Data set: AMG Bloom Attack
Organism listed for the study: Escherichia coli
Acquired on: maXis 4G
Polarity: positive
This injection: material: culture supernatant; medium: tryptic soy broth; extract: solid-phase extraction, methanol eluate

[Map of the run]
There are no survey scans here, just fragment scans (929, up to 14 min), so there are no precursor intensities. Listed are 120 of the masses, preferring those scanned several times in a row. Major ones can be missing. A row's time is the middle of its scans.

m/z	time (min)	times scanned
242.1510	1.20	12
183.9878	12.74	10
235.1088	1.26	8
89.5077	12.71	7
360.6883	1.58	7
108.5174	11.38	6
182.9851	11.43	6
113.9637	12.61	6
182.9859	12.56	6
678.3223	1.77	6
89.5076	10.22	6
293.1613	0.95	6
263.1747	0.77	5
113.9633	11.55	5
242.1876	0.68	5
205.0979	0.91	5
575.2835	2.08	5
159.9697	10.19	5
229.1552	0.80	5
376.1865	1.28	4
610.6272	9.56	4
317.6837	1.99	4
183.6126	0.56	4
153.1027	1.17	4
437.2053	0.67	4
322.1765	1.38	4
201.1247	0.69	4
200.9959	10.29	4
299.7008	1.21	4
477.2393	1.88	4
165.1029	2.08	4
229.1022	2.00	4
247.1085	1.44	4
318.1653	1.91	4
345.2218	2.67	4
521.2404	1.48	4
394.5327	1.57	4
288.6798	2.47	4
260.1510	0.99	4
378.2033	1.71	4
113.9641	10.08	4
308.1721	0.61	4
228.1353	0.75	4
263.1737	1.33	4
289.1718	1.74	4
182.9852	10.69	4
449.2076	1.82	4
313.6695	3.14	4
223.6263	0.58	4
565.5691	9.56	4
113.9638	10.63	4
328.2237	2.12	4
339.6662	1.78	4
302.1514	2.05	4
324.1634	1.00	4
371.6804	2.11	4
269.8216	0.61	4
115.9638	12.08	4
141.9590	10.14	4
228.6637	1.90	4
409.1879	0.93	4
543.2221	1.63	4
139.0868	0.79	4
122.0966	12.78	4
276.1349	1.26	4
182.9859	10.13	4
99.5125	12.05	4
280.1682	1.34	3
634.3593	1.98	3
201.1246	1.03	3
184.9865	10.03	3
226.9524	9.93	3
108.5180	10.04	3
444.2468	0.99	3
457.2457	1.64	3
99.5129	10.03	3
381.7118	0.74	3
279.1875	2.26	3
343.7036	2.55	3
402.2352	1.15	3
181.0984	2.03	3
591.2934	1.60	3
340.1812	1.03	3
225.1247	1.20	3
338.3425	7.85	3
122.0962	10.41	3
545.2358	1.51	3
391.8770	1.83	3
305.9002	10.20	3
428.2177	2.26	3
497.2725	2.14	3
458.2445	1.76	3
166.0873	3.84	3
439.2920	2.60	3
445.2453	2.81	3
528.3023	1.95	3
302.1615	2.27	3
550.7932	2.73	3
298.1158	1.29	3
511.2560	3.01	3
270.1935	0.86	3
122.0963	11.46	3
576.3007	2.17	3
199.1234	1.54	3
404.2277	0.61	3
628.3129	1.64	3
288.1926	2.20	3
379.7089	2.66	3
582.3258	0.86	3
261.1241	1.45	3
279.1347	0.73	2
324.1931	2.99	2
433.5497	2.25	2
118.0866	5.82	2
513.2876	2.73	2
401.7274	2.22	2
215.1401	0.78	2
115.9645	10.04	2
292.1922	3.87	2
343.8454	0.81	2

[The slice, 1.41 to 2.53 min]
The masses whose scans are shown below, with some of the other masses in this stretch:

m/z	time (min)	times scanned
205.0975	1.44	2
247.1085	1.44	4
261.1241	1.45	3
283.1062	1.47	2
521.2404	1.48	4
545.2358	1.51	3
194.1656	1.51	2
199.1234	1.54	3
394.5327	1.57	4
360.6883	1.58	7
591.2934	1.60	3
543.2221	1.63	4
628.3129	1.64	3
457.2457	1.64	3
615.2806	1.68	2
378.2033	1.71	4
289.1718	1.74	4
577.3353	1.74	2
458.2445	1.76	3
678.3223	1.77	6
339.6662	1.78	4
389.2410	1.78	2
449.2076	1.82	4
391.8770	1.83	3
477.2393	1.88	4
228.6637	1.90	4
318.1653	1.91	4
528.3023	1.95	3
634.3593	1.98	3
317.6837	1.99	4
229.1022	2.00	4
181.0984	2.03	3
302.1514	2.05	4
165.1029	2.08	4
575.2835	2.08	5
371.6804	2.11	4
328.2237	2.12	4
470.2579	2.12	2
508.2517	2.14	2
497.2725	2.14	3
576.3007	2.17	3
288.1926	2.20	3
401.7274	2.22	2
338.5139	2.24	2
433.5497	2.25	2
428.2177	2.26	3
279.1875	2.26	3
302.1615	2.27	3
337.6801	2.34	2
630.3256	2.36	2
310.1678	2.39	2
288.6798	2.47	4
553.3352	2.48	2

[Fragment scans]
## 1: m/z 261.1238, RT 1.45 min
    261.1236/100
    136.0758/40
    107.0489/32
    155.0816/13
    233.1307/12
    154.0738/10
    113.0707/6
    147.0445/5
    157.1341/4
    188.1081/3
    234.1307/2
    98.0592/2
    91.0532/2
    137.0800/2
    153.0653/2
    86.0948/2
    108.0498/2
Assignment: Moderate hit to cyclo(tyrosyl-prolyl), O=C1C(Cc2ccc(O)cc2)N=C(O)C2CCCN12; C14H16N2O3 as [M+H]+. The formula is firmer than the structure.
Peak assignments: 91.0532 = C7H7+; 98.0592 = C5H8NO+; 107.0489 = C7H7O+; 113.0707 = C5H9N2O+; 136.0758 = C8H10NO+; 147.0445 = C9H7O2+; 153.0653 = C7H9N2O2+; 155.0816 = C7H11N2O2+; 188.1081 = C12H14NO+ loss of C2H3NO2; 261.1236 = C14H17N2O3+ (precursor)

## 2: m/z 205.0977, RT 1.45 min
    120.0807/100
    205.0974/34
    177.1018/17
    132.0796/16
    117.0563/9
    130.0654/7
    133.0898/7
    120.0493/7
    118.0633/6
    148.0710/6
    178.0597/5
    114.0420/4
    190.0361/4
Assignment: [M+H]+ of C11H12N2O2; a weak lead is O=C1CNC(=O)C(Cc2ccccc2)N1 or something close to it.
Peak assignments: 118.0633 = C8H8N+ loss of C3H5NO2; 120.0807 = C8H10N+ loss of C3H3NO2; 130.0654 = C9H8N+ loss of C2H5NO2; 132.0796 = C9H10N+ loss of C2H3NO2; 177.1018 = C10H13N2O+ loss of CO; 205.0974 = C11H13N2O2+ (precursor)

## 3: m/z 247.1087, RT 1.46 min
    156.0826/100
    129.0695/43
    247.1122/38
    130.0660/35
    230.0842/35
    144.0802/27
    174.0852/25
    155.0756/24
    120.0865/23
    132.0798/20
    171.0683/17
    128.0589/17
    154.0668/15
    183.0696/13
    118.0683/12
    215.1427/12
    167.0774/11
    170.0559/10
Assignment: Ion formula probably C13H15N2O3+.

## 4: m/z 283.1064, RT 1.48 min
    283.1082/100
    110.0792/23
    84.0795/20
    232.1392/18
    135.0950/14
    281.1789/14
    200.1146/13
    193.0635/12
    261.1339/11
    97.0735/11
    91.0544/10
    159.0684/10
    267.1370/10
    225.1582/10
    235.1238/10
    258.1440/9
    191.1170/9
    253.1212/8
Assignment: Appears at about the same time as scan 1, and the two masses fit one molecule, C14H16N2O3, as [M+H]+ there and [M+Na]+ here. From this scan alone: Low-mass fragments fit 91.0544 C7H7+, 84.0795 C5H10N+.

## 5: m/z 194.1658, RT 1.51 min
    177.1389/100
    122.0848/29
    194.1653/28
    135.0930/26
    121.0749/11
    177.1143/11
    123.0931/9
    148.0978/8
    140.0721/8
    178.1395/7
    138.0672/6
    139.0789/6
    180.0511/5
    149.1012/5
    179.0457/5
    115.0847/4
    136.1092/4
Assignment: Ion C11H20N3+, likely [M+H]+ of C11H19N3; structure open.
Peak assignments: 121.0749 = C7H9N2+ loss of C4H11N; 135.0930 = C8H11N2+ loss of C3H9N; 177.1389 = C11H17N2+ loss of NH3; 194.1653 = C11H20N3+ (precursor)

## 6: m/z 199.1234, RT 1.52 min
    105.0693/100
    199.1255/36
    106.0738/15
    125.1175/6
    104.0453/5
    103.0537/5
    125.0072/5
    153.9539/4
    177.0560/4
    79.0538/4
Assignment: The ion is C13H15N2+. A better scan would help confirm this.
Peak assignments: 79.0538 = C6H7+; 103.0537 = C8H7+ loss of C5H8N2; 105.0693 = C8H9+ loss of C5H6N2
Possible structures (probability): 0.40 1-[(3-methylphenyl)methyl]pyridin-1-ium-2-amine, Cc1cccc(C[n+]2ccccc2N)c1 as [M]+; 0.11 1-[(3-methylphenyl)methyl]pyridin-4-imine, Cc1cccc(Cn2ccc(=N)cc2)c1 as [M+H]+; 0.07 1-[(2-methylphenyl)methyl]pyridin-4-imine, Cc1ccccc1Cn1ccc(=N)cc1 as [M+H]+; 0.42 other

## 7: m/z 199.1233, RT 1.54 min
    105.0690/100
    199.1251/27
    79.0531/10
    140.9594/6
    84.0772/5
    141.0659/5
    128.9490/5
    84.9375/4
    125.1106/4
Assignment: The ion is C13H15N2+. A better scan would help confirm this.
Peak assignments: 79.0531 = C6H7+; 105.0690 = C8H9+ loss of C5H6N2
Possible structures (probability): 0.43 1-[(3-methylphenyl)methyl]pyridin-1-ium-2-amine, Cc1cccc(C[n+]2ccccc2N)c1 as [M]+; 0.14 1-[(3-methylphenyl)methyl]pyridin-4-imine, Cc1cccc(Cn2ccc(=N)cc2)c1 as [M+H]+; 0.43 other

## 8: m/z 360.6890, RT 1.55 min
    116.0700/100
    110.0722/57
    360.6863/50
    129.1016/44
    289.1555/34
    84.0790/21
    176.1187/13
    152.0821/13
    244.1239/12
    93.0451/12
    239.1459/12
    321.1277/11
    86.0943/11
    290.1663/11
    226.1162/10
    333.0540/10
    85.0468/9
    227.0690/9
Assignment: Low-mass fragments fit 116.0700 C5H10NO2+, 84.0790 C5H10N+.

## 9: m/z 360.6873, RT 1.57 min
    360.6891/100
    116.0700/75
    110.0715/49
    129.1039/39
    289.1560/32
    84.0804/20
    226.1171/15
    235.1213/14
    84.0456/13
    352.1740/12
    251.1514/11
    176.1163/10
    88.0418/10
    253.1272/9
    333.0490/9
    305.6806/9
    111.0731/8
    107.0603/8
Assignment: Low-mass fragments fit 116.0700 C5H10NO2+, 84.0804 C5H10N+, 84.0456 C4H6NO+.

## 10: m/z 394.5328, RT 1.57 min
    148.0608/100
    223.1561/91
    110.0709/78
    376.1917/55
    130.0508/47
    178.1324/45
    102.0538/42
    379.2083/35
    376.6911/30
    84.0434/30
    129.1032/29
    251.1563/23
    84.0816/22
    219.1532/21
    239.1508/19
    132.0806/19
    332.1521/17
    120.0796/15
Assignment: Low-mass fragments fit 132.0806 C9H10N+, 129.1032 C6H13N2O+, 102.0538 C4H8NO2+, 84.0816 C5H10N+.

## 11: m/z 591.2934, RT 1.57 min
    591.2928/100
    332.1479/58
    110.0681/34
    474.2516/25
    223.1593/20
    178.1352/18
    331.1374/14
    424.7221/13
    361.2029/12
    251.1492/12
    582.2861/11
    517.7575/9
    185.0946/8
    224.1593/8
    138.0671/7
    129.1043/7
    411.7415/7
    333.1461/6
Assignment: Unknown.

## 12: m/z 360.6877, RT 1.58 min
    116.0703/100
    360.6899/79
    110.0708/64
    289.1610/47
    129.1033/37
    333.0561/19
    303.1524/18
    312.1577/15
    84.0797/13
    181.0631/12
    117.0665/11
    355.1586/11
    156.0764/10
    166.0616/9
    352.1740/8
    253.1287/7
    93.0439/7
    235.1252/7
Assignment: Low-mass fragments fit 129.1033 C6H13N2O+, 116.0703 C5H10NO2+, 84.0797 C5H10N+.

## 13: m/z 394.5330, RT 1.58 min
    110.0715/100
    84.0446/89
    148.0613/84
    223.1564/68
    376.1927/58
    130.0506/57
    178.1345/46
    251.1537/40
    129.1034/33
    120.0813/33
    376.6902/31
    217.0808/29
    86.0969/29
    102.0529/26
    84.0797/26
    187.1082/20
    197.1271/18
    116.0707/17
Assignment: Low-mass fragments fit 129.1034 C6H13N2O+, 116.0707 C5H10NO2+, 86.0969 C5H12N+, 84.0797 C5H10N+, 84.0446 C4H6NO+.

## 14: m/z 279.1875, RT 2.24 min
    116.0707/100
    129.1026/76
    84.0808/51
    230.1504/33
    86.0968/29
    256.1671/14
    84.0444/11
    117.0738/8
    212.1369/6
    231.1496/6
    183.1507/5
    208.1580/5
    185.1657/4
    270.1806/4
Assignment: Low-mass fragments fit 116.0707 C5H10NO2+, 86.0968 C5H12N+, 84.0808 C5H10N+.

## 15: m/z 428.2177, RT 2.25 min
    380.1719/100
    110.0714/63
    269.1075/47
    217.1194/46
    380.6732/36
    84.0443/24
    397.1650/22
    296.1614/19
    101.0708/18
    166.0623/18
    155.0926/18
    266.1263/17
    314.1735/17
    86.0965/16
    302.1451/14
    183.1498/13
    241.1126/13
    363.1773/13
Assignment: Low-mass fragments fit 101.0708 C4H9N2O+, 86.0965 C5H12N+.

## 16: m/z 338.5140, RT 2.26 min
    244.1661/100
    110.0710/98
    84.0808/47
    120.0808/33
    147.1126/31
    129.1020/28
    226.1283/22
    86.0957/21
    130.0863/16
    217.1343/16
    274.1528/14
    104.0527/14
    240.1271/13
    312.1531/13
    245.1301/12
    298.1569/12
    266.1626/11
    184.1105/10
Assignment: Low-mass fragments fit 120.0808 C8H10N+, 86.0957 C5H12N+, 84.0808 C5H10N+.

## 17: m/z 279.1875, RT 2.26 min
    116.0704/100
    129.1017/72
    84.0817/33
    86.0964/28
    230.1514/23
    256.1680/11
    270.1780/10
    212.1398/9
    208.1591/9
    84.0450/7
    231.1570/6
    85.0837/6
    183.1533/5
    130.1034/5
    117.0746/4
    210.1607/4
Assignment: Low-mass fragments fit 116.0704 C5H10NO2+, 86.0964 C5H12N+, 84.0817 C5H10N+.

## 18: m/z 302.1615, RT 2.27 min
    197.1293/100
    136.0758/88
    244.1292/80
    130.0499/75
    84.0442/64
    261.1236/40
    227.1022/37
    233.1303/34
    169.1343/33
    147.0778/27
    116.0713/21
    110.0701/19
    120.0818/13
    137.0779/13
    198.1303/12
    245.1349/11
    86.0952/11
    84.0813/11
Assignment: Low-mass fragments fit 116.0713 C5H10NO2+, 86.0952 C5H12N+, 84.0813 C5H10N+.

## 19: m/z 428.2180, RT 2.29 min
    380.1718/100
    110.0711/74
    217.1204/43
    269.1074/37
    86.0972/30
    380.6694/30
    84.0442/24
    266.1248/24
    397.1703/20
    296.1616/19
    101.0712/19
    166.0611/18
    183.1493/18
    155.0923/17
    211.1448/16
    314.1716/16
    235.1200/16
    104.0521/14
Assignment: Low-mass fragments fit 101.0712 C4H9N2O+, 86.0972 C5H12N+.

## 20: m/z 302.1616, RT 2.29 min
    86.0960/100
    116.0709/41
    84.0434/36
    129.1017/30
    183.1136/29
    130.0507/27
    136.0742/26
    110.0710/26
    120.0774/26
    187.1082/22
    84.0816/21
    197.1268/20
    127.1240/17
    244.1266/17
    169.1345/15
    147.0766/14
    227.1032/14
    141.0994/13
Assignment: Tentative formulas, best first: C15H20N5O2+ 0.21. Low-mass fragments fit 169.1345 C9H17N2O+, 127.1240 C7H15N2+, 116.0709 C5H10NO2+, 86.0960 C5H12N+, 84.0816 C5H10N+.

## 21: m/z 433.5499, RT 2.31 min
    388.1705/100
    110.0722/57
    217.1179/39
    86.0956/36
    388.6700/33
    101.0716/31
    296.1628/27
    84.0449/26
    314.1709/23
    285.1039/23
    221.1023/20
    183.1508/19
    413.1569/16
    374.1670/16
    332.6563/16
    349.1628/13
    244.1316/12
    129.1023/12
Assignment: Low-mass fragments fit 101.0716 C4H9N2O+, 86.0956 C5H12N+, 84.0449 C4H6NO+.

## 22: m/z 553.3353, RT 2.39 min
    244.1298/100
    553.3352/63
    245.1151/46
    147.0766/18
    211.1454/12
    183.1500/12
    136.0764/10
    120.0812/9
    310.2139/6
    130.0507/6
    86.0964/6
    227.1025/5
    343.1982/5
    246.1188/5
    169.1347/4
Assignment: [M+H]+ of C26H44N6O7; a weak lead is CC(C)CC(N)C(=O)N1CCCC1C(=O)NC(C(=O)N1CCCC1C(=O)NC(CCC(N)=O)C(=O)O)C(C)C or something close to it.
Peak assignments: 86.0964 = C5H12N+; 120.0812 = C8H10N+; 130.0507 = C5H8NO3+; 136.0764 = C8H10NO+; 147.0766 = C5H11N2O3+; 169.1347 = C9H17N2O+; 183.1500 = C10H19N2O+; 244.1298 = C10H18N3O4+; 553.3352 = C26H45N6O7+ (precursor)

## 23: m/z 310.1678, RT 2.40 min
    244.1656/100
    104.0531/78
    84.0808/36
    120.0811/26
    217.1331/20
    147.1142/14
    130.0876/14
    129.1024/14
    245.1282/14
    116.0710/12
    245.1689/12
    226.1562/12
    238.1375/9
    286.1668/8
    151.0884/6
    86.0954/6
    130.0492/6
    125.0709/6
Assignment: Ion formula probably C16H24NO5+. May be an in-source fragment.

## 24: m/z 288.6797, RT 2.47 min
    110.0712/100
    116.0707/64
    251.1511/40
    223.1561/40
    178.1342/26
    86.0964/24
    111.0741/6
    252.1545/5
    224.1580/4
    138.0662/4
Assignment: Low-mass fragments fit 86.0964 C5H12N+.

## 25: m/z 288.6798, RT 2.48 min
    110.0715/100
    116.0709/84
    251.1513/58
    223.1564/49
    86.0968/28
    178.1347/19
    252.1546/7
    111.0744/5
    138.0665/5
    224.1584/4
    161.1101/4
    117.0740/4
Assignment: Low-mass fragments fit 86.0968 C5H12N+.

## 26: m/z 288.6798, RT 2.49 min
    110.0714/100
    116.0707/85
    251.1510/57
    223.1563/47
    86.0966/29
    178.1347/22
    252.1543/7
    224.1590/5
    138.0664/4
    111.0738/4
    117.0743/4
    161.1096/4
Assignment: Low-mass fragments fit 86.0966 C5H12N+.

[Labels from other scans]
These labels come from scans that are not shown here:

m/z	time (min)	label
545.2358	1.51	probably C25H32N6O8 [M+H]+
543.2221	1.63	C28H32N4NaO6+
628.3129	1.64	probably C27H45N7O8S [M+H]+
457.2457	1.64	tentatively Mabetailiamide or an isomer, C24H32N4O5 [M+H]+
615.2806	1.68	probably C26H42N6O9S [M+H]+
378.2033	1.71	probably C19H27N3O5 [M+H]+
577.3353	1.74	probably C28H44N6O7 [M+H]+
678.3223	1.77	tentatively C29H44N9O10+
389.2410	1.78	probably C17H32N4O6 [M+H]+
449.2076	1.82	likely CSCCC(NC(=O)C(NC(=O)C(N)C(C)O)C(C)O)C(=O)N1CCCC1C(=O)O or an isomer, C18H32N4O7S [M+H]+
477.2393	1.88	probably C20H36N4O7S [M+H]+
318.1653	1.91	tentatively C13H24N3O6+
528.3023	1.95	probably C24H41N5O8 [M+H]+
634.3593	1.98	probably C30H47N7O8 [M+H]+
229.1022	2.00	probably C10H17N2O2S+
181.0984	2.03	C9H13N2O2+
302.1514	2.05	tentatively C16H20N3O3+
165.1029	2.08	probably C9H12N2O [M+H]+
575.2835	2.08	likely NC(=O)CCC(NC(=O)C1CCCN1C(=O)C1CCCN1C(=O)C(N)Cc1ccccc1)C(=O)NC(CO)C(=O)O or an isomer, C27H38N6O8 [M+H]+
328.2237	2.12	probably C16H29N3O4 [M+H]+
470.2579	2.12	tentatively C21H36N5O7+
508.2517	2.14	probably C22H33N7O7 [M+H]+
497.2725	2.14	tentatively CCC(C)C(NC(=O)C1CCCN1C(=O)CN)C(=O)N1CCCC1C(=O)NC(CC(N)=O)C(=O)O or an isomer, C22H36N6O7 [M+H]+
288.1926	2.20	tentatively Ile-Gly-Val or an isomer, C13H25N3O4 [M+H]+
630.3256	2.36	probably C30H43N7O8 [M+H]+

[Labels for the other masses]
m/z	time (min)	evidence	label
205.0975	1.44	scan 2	tentatively O=C1CNC(=O)C(Cc2ccccc2)N1 or an isomer, C11H12N2O2 [M+H]+
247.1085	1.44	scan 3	tentatively C13H15N2O3+
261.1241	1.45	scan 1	tentatively cyclo(tyrosyl-prolyl) or an isomer, C14H16N2O3 [M+H]+
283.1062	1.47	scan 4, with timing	probably [M+Na]+ of the molecule that gives 261.1241 (tentatively cyclo(tyrosyl-prolyl) or an isomer)
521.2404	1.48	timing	probably [2M+H]+ of the molecule that gives 261.1241 (tentatively cyclo(tyrosyl-prolyl) or an isomer)
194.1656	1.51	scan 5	probably C11H19N3 [M+H]+
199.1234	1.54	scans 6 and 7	probably C13H15N2+
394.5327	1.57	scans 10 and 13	unlabelled
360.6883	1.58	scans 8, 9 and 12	unlabelled
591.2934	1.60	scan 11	unlabelled
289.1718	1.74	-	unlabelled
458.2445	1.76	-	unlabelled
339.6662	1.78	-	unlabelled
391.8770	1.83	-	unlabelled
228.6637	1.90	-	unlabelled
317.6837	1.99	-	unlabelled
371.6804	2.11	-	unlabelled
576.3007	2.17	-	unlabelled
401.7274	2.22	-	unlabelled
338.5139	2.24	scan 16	unlabelled
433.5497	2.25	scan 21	unlabelled
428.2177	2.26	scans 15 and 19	unlabelled
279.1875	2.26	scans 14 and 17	unlabelled
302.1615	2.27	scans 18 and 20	unlabelled
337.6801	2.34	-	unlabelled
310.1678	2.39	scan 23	tentatively C16H24NO5+
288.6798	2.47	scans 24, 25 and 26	unlabelled
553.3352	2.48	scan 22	tentatively CC(C)CC(N)C(=O)N1CCCC1C(=O)NC(C(=O)N1CCCC1C(=O)NC(CCC(N)=O)C(=O)O)C(C)C or an isomer, C26H44N6O7 [M+H]+

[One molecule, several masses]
- At 1.45 min, 3 masses probably come from one molecule, tentatively cyclo(tyrosyl-prolyl) or an isomer (C14H16N2O3): 261.1241 [M+H]+, 283.1062 [M+Na]+ and 521.2404 [2M+H]+.